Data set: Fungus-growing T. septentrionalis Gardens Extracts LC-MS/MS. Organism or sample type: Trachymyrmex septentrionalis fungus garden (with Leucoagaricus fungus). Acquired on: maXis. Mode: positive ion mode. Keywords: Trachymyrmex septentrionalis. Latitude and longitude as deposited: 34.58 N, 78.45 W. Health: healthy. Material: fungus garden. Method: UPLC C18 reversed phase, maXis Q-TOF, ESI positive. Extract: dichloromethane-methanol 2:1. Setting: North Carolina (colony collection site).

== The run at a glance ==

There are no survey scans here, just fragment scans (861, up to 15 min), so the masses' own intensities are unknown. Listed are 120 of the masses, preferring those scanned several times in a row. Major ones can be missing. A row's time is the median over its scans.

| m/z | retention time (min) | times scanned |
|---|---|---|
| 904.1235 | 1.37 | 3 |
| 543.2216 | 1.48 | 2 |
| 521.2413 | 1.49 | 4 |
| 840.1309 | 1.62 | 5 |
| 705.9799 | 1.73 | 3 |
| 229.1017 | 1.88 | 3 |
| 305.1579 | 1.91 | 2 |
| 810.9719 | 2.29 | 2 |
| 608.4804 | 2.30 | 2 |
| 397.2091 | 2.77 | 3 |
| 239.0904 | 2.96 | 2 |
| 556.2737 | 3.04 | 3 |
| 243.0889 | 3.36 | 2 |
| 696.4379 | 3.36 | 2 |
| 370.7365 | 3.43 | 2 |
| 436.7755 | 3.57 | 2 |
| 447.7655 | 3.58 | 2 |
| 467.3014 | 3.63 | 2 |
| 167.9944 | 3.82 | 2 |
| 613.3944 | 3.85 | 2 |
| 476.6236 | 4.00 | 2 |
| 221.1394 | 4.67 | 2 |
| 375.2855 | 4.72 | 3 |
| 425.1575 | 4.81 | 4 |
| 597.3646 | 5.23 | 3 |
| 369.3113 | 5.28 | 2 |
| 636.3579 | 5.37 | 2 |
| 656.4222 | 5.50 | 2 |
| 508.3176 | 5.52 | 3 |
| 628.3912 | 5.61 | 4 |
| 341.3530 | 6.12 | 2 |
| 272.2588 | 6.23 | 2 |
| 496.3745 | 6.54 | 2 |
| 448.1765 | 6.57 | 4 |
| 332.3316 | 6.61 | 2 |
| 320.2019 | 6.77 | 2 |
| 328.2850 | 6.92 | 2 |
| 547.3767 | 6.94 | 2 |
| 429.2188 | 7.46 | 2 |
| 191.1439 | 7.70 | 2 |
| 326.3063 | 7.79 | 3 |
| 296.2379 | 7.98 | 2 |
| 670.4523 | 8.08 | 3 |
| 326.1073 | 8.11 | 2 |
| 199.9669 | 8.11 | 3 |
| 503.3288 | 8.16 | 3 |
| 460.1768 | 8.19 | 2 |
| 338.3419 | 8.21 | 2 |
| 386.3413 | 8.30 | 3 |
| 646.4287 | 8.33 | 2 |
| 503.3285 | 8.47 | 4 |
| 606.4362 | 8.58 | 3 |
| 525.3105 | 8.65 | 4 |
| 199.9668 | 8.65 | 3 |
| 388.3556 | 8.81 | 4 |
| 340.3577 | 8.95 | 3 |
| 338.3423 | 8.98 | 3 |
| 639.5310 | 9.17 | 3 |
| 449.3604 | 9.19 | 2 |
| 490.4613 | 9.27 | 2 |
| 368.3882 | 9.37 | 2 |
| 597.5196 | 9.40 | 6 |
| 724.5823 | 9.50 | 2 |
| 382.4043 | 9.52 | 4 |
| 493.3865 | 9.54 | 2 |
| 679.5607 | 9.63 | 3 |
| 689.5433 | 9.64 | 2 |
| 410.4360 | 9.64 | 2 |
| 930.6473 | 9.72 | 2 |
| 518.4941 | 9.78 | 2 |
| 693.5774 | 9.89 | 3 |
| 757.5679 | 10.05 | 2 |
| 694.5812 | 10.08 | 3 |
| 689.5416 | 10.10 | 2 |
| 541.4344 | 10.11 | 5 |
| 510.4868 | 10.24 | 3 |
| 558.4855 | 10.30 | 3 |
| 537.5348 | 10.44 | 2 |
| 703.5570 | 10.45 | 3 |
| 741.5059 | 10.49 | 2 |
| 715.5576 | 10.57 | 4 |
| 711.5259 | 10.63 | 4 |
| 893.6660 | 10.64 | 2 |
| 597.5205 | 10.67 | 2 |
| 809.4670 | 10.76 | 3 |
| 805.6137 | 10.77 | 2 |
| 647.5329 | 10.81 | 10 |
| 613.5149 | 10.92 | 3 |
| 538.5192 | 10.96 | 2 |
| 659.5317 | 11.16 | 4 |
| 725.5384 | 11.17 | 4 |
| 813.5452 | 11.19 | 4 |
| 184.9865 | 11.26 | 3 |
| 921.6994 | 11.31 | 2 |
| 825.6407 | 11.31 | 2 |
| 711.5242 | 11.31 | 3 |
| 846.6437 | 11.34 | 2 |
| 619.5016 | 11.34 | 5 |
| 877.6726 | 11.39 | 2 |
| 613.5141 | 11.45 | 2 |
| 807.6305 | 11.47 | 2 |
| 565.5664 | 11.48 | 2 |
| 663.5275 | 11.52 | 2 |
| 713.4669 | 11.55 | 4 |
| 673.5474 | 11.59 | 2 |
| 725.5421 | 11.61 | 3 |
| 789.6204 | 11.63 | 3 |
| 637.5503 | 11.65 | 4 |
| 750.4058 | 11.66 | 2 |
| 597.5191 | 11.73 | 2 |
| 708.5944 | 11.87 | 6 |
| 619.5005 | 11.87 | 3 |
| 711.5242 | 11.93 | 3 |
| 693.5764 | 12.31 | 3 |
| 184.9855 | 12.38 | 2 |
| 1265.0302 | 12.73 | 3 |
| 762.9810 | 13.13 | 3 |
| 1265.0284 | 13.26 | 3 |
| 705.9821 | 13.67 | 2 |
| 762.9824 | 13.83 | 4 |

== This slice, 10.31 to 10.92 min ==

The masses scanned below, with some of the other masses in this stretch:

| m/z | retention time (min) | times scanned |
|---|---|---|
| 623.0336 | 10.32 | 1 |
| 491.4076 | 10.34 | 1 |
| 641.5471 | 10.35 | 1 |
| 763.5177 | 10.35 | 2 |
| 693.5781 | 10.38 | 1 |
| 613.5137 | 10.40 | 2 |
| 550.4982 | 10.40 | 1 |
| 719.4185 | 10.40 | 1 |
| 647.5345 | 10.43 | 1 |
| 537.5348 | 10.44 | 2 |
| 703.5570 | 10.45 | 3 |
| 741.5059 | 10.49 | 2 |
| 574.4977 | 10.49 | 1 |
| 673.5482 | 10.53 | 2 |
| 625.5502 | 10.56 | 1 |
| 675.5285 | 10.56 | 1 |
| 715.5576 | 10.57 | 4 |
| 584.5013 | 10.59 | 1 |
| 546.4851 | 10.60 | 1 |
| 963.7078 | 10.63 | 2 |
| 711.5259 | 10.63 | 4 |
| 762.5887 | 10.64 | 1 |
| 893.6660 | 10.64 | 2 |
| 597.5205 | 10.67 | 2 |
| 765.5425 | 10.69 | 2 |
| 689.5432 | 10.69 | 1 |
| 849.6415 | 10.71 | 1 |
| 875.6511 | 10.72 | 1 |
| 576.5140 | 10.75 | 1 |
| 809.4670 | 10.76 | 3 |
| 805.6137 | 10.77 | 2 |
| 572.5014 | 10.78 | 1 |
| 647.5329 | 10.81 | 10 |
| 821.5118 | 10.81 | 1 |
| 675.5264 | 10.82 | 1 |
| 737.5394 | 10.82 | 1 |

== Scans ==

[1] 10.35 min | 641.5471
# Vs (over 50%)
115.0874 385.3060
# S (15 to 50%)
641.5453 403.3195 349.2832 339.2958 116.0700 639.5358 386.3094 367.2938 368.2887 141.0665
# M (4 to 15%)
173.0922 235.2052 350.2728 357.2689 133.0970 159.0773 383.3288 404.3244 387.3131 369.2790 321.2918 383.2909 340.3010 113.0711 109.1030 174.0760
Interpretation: C37H73N2O6+; most likely C37H72N2O6 as [M+H]+. No structure assigned. (p = 0.92).
Peaks: 641.5453 C37H73N2O6+ (precursor) | 403.3195 C21H43N2O5+ | 385.3060 C21H41N2O4+ | 383.3288 C22H43N2O3+ | 383.2909 C21H39N2O4+ | 367.2938 C21H39N2O3+ | 350.2728 C24H34N2+• | 321.2918 C20H37N2O+ | 235.2052 C16H27O+ | 174.0760 C7H12NO4+ | 173.0922 C7H13N2O3+ | 159.0773 C6H11N2O3+ | 141.0665 C6H9N2O2+ | 133.0970 C5H13N2O2+ | 116.0700 C5H10NO2+ | 115.0874 C5H11N2O+ | 113.0711 C5H9N2O+

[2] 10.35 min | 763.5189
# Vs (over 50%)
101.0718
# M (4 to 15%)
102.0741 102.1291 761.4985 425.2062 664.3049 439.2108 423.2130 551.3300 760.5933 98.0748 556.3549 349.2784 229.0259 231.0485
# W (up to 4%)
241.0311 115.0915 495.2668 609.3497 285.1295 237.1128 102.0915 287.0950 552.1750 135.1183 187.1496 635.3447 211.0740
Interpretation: By mass alone: 102.1291 C6H16N+, 101.0718 C4H9N2O+. Formula: undetermined. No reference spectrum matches.

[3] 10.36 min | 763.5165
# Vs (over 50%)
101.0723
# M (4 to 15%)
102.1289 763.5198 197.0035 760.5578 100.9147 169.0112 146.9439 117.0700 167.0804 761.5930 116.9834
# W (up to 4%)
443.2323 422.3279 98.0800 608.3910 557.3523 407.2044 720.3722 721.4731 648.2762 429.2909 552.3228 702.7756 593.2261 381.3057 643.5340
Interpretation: By mass alone: 102.1289 C6H16N+, 101.0723 C4H9N2O+. Formula: undetermined. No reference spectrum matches.

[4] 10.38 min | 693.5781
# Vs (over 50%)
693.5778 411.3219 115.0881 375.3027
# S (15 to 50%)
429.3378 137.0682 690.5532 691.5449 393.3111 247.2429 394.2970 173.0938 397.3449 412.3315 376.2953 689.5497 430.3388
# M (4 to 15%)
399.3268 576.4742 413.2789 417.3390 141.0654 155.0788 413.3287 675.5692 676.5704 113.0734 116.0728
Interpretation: Neutral losses: H2O to 675.5692. Formula: undetermined. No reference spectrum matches.

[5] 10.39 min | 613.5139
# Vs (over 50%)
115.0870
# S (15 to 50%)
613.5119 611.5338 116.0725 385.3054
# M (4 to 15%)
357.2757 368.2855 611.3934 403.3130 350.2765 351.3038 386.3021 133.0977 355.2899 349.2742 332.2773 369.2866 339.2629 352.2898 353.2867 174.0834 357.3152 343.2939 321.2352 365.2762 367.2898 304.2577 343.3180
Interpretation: By mass alone: 115.0870 C5H11N2O+. Formula: undetermined. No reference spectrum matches.

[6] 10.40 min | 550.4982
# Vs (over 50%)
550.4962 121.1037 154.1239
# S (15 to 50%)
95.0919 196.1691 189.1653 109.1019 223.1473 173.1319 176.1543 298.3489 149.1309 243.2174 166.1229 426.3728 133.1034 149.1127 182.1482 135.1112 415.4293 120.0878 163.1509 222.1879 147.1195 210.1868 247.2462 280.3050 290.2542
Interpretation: By mass alone: 154.1239 C9H16NO+, 109.1019 C8H13+. Formula: undetermined. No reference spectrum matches.

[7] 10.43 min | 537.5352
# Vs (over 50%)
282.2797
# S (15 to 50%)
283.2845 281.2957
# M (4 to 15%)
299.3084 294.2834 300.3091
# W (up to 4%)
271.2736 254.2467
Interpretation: Tentatively N-[2-(hexadecanoylamino)ethyl]hexadecanamide, CCCCCCCCCCCCCCCC(=O)NCCNC(=O)CCCCCCCCCCCCCCC or a related isomer (C34H68N2O2, [M+H]+). (p = 0.66). Likely class: Fatty Acyls.
Peaks: 282.2797 C18H36NO+ | 281.2957 C18H37N2+

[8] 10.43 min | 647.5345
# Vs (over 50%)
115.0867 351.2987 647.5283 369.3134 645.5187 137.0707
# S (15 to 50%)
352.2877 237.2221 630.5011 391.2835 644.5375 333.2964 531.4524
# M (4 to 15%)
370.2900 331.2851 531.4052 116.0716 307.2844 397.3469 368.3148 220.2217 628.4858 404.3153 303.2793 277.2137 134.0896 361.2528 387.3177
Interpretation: Tentative formulas, best first: C39H71N2O5+ 0.90. The first would be C39H70N2O5 as [M+H]+. Assuming C39H71N2O5+: fragments: 531.4052 C33H55O5+, 404.3153 C25H42NO3+, 397.3469 C28H45O+, 391.2835 C24H39O4+, 368.3148 C22H42NO3+, 351.2987 C21H39N2O2+, 331.2851 C19H39O4+, 303.2793 C20H35N2+, 277.2137 C13H29N2O4+, 237.2221 C16H29O+, 137.0707 C7H9N2O+, 116.0716 C5H10NO2+, 115.0867 C5H11N2O+. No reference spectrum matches.

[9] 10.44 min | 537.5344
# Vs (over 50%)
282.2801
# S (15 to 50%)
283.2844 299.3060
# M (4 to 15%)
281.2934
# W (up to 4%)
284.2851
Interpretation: Tentatively N-[2-(hexadecanoylamino)ethyl]hexadecanamide, CCCCCCCCCCCCCCCC(=O)NCCNC(=O)CCCCCCCCCCCCCCC or a related isomer (C34H68N2O2, [M+H]+). (p = 0.68). Likely class: Fatty Acyls.
Peaks: 299.3060 C18H39N2O+ | 282.2801 C18H36NO+ | 281.2934 C18H37N2+

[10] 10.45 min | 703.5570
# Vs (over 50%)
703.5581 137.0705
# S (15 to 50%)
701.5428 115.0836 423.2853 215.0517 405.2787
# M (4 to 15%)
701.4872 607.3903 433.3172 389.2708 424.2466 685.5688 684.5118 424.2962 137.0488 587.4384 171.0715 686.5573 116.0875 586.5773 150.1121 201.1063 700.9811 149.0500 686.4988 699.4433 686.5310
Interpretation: Neutral losses: NH3 to 686.5310. By mass alone: 150.1121 C6H16NO3+. Formula: undetermined. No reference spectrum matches.

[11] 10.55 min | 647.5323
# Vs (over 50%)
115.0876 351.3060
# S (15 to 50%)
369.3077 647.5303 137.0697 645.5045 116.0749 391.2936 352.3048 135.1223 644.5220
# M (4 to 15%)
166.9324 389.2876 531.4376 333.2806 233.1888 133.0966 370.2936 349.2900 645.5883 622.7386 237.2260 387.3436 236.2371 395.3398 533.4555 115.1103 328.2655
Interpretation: Ion formula probably C39H71N2O5+. A better scan would help confirm this. (p = 0.75).
Peaks: 647.5303 C39H71N2O5+ (precursor) | 533.4555 C34H61O4+ | 531.4376 C34H59O4+ | 391.2936 C23H39N2O3+ | 370.2936 C21H40NO4+ | 351.3060 C26H39+ | 349.2900 C26H37+ | 333.2806 C22H37O2+ | 328.2655 C22H34NO+ | 236.2371 C16H30N+ | 233.1888 C16H25O+ | 133.0966 C5H13N2O2+ | 115.0876 C5H11N2O+
Ranked candidates for C39H70N2O5 [M+H]+: CCC=CCC=CCC=CCCCCCCCC(=O)OC(CCCCCCCC)CCCCCCC(=O)NC(CCCN)C(=O)O (0.27) | something else (0.73)

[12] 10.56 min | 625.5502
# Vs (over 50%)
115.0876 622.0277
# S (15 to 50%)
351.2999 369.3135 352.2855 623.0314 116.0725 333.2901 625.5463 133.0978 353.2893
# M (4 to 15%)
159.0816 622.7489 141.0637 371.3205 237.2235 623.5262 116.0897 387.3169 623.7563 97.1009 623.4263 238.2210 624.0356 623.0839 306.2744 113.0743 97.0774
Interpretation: Tentatively CCCCCCCCCCCCCCCC(=O)OC(CCCCCCCCCCCCC)CC(=O)NC(CCCN)C(=O)O or a related isomer (C37H72N2O5, [M+H]+). (p = 0.52). Likely class: Carboxylic acids and derivatives.
Peaks: 625.5463 C37H73N2O5+ (precursor) | 369.3135 C21H41N2O3+ | 352.2855 C21H38NO3+ | 351.2999 C21H39N2O2+ | 333.2901 C21H37N2O+ | 159.0816 C11H11O+ | 133.0978 C5H13N2O2+ | 115.0876 C5H11N2O+ | 97.1009 C7H13+
Ranked candidates for C37H72N2O5 [M+H]+: CCCCCCCCCCCCCCCC(=O)OC(CCCCCCCCCCCCC)CC(=O)NC(CCCN)C(=O)O (0.21) | CCCCCCCCCCCCCCCC(=O)OC(CCCCCCCC)CCCCCCC(=O)NC(CCCN)C(=O)O (0.11) | something else (0.68)

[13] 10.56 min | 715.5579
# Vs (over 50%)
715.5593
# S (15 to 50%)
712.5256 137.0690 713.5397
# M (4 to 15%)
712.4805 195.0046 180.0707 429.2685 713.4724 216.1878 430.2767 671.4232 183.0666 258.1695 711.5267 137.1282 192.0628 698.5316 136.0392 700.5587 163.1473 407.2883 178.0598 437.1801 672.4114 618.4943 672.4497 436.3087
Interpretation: Neutral losses: NH3 to 698.5316. Formula: undetermined. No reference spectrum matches.

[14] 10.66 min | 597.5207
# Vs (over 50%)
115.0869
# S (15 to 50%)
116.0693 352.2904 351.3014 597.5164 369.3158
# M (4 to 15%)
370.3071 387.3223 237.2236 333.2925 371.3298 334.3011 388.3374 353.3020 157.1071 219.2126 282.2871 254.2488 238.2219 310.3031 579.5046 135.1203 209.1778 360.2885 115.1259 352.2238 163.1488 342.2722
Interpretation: By mass alone: 163.1488 C12H19+, 115.0869 C5H11N2O+. Formula: undetermined. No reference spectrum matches.

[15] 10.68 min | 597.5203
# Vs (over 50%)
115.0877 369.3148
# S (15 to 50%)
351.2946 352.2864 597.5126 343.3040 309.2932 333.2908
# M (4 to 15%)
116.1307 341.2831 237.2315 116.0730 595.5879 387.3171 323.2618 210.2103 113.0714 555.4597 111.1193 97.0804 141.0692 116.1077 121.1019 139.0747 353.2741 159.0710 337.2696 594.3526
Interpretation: Tentatively NAOrn 14:0/16:0, CCCCCCCCCCCCCC(=O)OC(CCCCCCCC)CCCCCCC(=O)NC(CCCN)C(=O)O or a related isomer (C35H68N2O5, [M+H]+).

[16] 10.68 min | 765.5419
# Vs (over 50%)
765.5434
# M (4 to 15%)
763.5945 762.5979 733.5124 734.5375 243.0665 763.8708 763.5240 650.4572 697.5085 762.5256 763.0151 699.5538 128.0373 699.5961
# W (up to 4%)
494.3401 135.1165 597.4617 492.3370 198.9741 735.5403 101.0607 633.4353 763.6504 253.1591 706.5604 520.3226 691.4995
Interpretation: By mass alone: 135.1165 C10H15+, 101.0607 C5H9O2+. Formula: undetermined. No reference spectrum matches.

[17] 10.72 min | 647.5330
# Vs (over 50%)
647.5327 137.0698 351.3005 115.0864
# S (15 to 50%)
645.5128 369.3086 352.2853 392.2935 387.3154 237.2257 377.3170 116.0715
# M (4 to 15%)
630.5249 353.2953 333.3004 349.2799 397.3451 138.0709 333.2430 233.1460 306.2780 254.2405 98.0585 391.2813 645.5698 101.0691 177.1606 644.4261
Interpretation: By mass alone: 116.0715 C5H10NO2+, 115.0864 C5H11N2O+. Formula: undetermined. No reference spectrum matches.

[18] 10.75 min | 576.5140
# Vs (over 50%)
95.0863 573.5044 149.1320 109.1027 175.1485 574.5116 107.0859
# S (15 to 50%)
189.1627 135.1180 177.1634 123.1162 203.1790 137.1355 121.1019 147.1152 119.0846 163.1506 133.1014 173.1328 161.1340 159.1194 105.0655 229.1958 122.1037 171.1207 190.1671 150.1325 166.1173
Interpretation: By mass alone: 173.1328 C13H17+, 135.1180 C10H15+, 133.1014 C10H13+, 121.1019 C9H13+, 107.0859 C8H11+, 105.0655 C3H9N2O2+, 95.0863 C7H11+. Formula: undetermined. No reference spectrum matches.

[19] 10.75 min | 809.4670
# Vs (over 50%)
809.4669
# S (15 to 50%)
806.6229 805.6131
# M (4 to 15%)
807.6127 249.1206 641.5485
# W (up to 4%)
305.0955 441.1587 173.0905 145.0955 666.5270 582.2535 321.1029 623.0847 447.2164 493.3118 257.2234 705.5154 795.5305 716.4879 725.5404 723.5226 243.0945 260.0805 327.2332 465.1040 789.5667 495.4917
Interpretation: Ion formula probably C42H75KO10P+. Another ion of the same compound would help confirm this.

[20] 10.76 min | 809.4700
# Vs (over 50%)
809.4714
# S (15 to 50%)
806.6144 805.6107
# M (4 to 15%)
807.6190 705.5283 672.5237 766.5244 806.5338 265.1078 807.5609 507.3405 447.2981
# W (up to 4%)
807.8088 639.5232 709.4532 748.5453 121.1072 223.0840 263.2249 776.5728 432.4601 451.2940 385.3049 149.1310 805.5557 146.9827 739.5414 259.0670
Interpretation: Ion formula probably C42H75KO10P+. Another ion of the same compound would help confirm this.

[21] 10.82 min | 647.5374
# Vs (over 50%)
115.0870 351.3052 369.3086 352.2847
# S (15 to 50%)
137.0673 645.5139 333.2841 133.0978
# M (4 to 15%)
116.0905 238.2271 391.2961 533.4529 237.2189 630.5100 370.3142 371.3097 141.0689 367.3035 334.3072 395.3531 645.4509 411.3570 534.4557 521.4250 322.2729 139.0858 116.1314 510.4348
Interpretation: Ion formula probably C39H71N2O5+. (p = 0.67).
Peaks: 630.5100 C39H68NO5+ (loss of NH3) | 533.4529 C34H61O4+ | 411.3570 C24H47N2O3+ | 395.3531 C25H47O3+ | 391.2961 C23H39N2O3+ | 369.3086 C21H41N2O3+ | 352.2847 C21H38NO3+ | 351.3052 C26H39+ | 322.2729 C20H36NO2+ | 141.0689 C11H9+ | 139.0858 C7H11N2O+ | 133.0978 C5H13N2O2+ | 115.0870 C5H11N2O+
Ranked candidates for C39H70N2O5 [M+H]+: CCC=CCC=CCC=CCCCCCCCC(=O)OC(CCCCCCCC)CCCCCCC(=O)NC(CCCN)C(=O)O (0.34) | something else (0.66)

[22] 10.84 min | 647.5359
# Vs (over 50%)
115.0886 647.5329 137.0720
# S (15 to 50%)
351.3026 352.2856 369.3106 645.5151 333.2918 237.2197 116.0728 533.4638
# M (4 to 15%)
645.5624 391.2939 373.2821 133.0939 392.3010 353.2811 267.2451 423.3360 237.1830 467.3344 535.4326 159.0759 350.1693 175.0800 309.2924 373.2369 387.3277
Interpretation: Ion formula probably C39H71N2O5+. (p = 0.58).
Peaks: 647.5329 C39H71N2O5+ (precursor) | 535.4326 C33H59O5+ | 533.4638 C37H59NO+• | 391.2939 C23H39N2O3+ | 387.3277 C26H43O2+ | 369.3106 C21H41N2O3+ | 353.2811 C20H37N2O3+ | 352.2856 C21H38NO3+ | 333.2918 C21H37N2O+ | 309.2924 C19H37N2O+ | 267.2451 C16H31N2O+ | 237.2197 C16H29O+ | 159.0759 C6H11N2O3+ | 137.0720 C7H9N2O+
Ranked candidates for C39H70N2O5 [M+H]+: CCC=CCC=CCC=CCCCCCCCC(=O)OC(CCCCCCCC)CCCCCCC(=O)NC(CCCN)C(=O)O (0.38) | something else (0.62)

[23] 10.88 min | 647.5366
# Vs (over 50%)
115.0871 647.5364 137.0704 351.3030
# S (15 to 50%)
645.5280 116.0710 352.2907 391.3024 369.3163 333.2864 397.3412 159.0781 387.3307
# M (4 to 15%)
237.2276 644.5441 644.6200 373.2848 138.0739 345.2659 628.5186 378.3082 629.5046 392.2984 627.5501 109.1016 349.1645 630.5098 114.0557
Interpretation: By mass alone: 116.0710 C5H10NO2+, 115.0871 C5H11N2O+, 114.0557 C5H8NO2+, 109.1016 C8H13+. Formula: undetermined. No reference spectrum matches.

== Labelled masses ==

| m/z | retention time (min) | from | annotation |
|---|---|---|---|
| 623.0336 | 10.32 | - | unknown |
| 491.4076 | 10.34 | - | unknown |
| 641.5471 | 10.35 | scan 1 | probably C37H72N2O6 [M+H]+ |
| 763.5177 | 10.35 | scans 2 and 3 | unknown |
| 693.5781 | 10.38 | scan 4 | unknown |
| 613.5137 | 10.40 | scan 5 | unknown |
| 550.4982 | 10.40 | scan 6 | unknown |
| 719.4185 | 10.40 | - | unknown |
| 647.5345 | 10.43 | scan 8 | unknown |
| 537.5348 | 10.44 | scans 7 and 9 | tentatively N-[2-(hexadecanoylamino)ethyl]hexadecanamide or an isomer, C34H68N2O2 [M+H]+, usually a lab contaminant |
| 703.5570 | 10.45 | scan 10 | unknown |
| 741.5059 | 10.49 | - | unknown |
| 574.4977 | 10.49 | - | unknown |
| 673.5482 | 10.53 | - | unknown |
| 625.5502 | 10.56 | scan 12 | tentatively CCCCCCCCCCCCCCCC(=O)OC(CCCCCCCCCCCCC)CC(=O)NC(CCCN)C(=O)O or an isomer, C37H72N2O5 [M+H]+ |
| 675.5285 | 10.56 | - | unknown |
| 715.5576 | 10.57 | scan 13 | unknown |
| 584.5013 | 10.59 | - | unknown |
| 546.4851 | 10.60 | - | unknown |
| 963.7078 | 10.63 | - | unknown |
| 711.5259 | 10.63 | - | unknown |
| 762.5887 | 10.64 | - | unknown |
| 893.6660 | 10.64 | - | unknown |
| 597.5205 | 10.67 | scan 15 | tentatively NAOrn 14:0/16:0 or an isomer, C35H68N2O5 [M+H]+ |
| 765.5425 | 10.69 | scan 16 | unknown |
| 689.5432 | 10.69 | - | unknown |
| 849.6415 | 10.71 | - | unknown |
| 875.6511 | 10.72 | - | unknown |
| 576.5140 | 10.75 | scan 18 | unknown |
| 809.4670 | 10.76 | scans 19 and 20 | tentatively C42H75KO10P+ |
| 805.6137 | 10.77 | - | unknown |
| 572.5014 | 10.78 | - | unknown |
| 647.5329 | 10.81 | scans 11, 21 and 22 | tentatively C39H71N2O5+ |
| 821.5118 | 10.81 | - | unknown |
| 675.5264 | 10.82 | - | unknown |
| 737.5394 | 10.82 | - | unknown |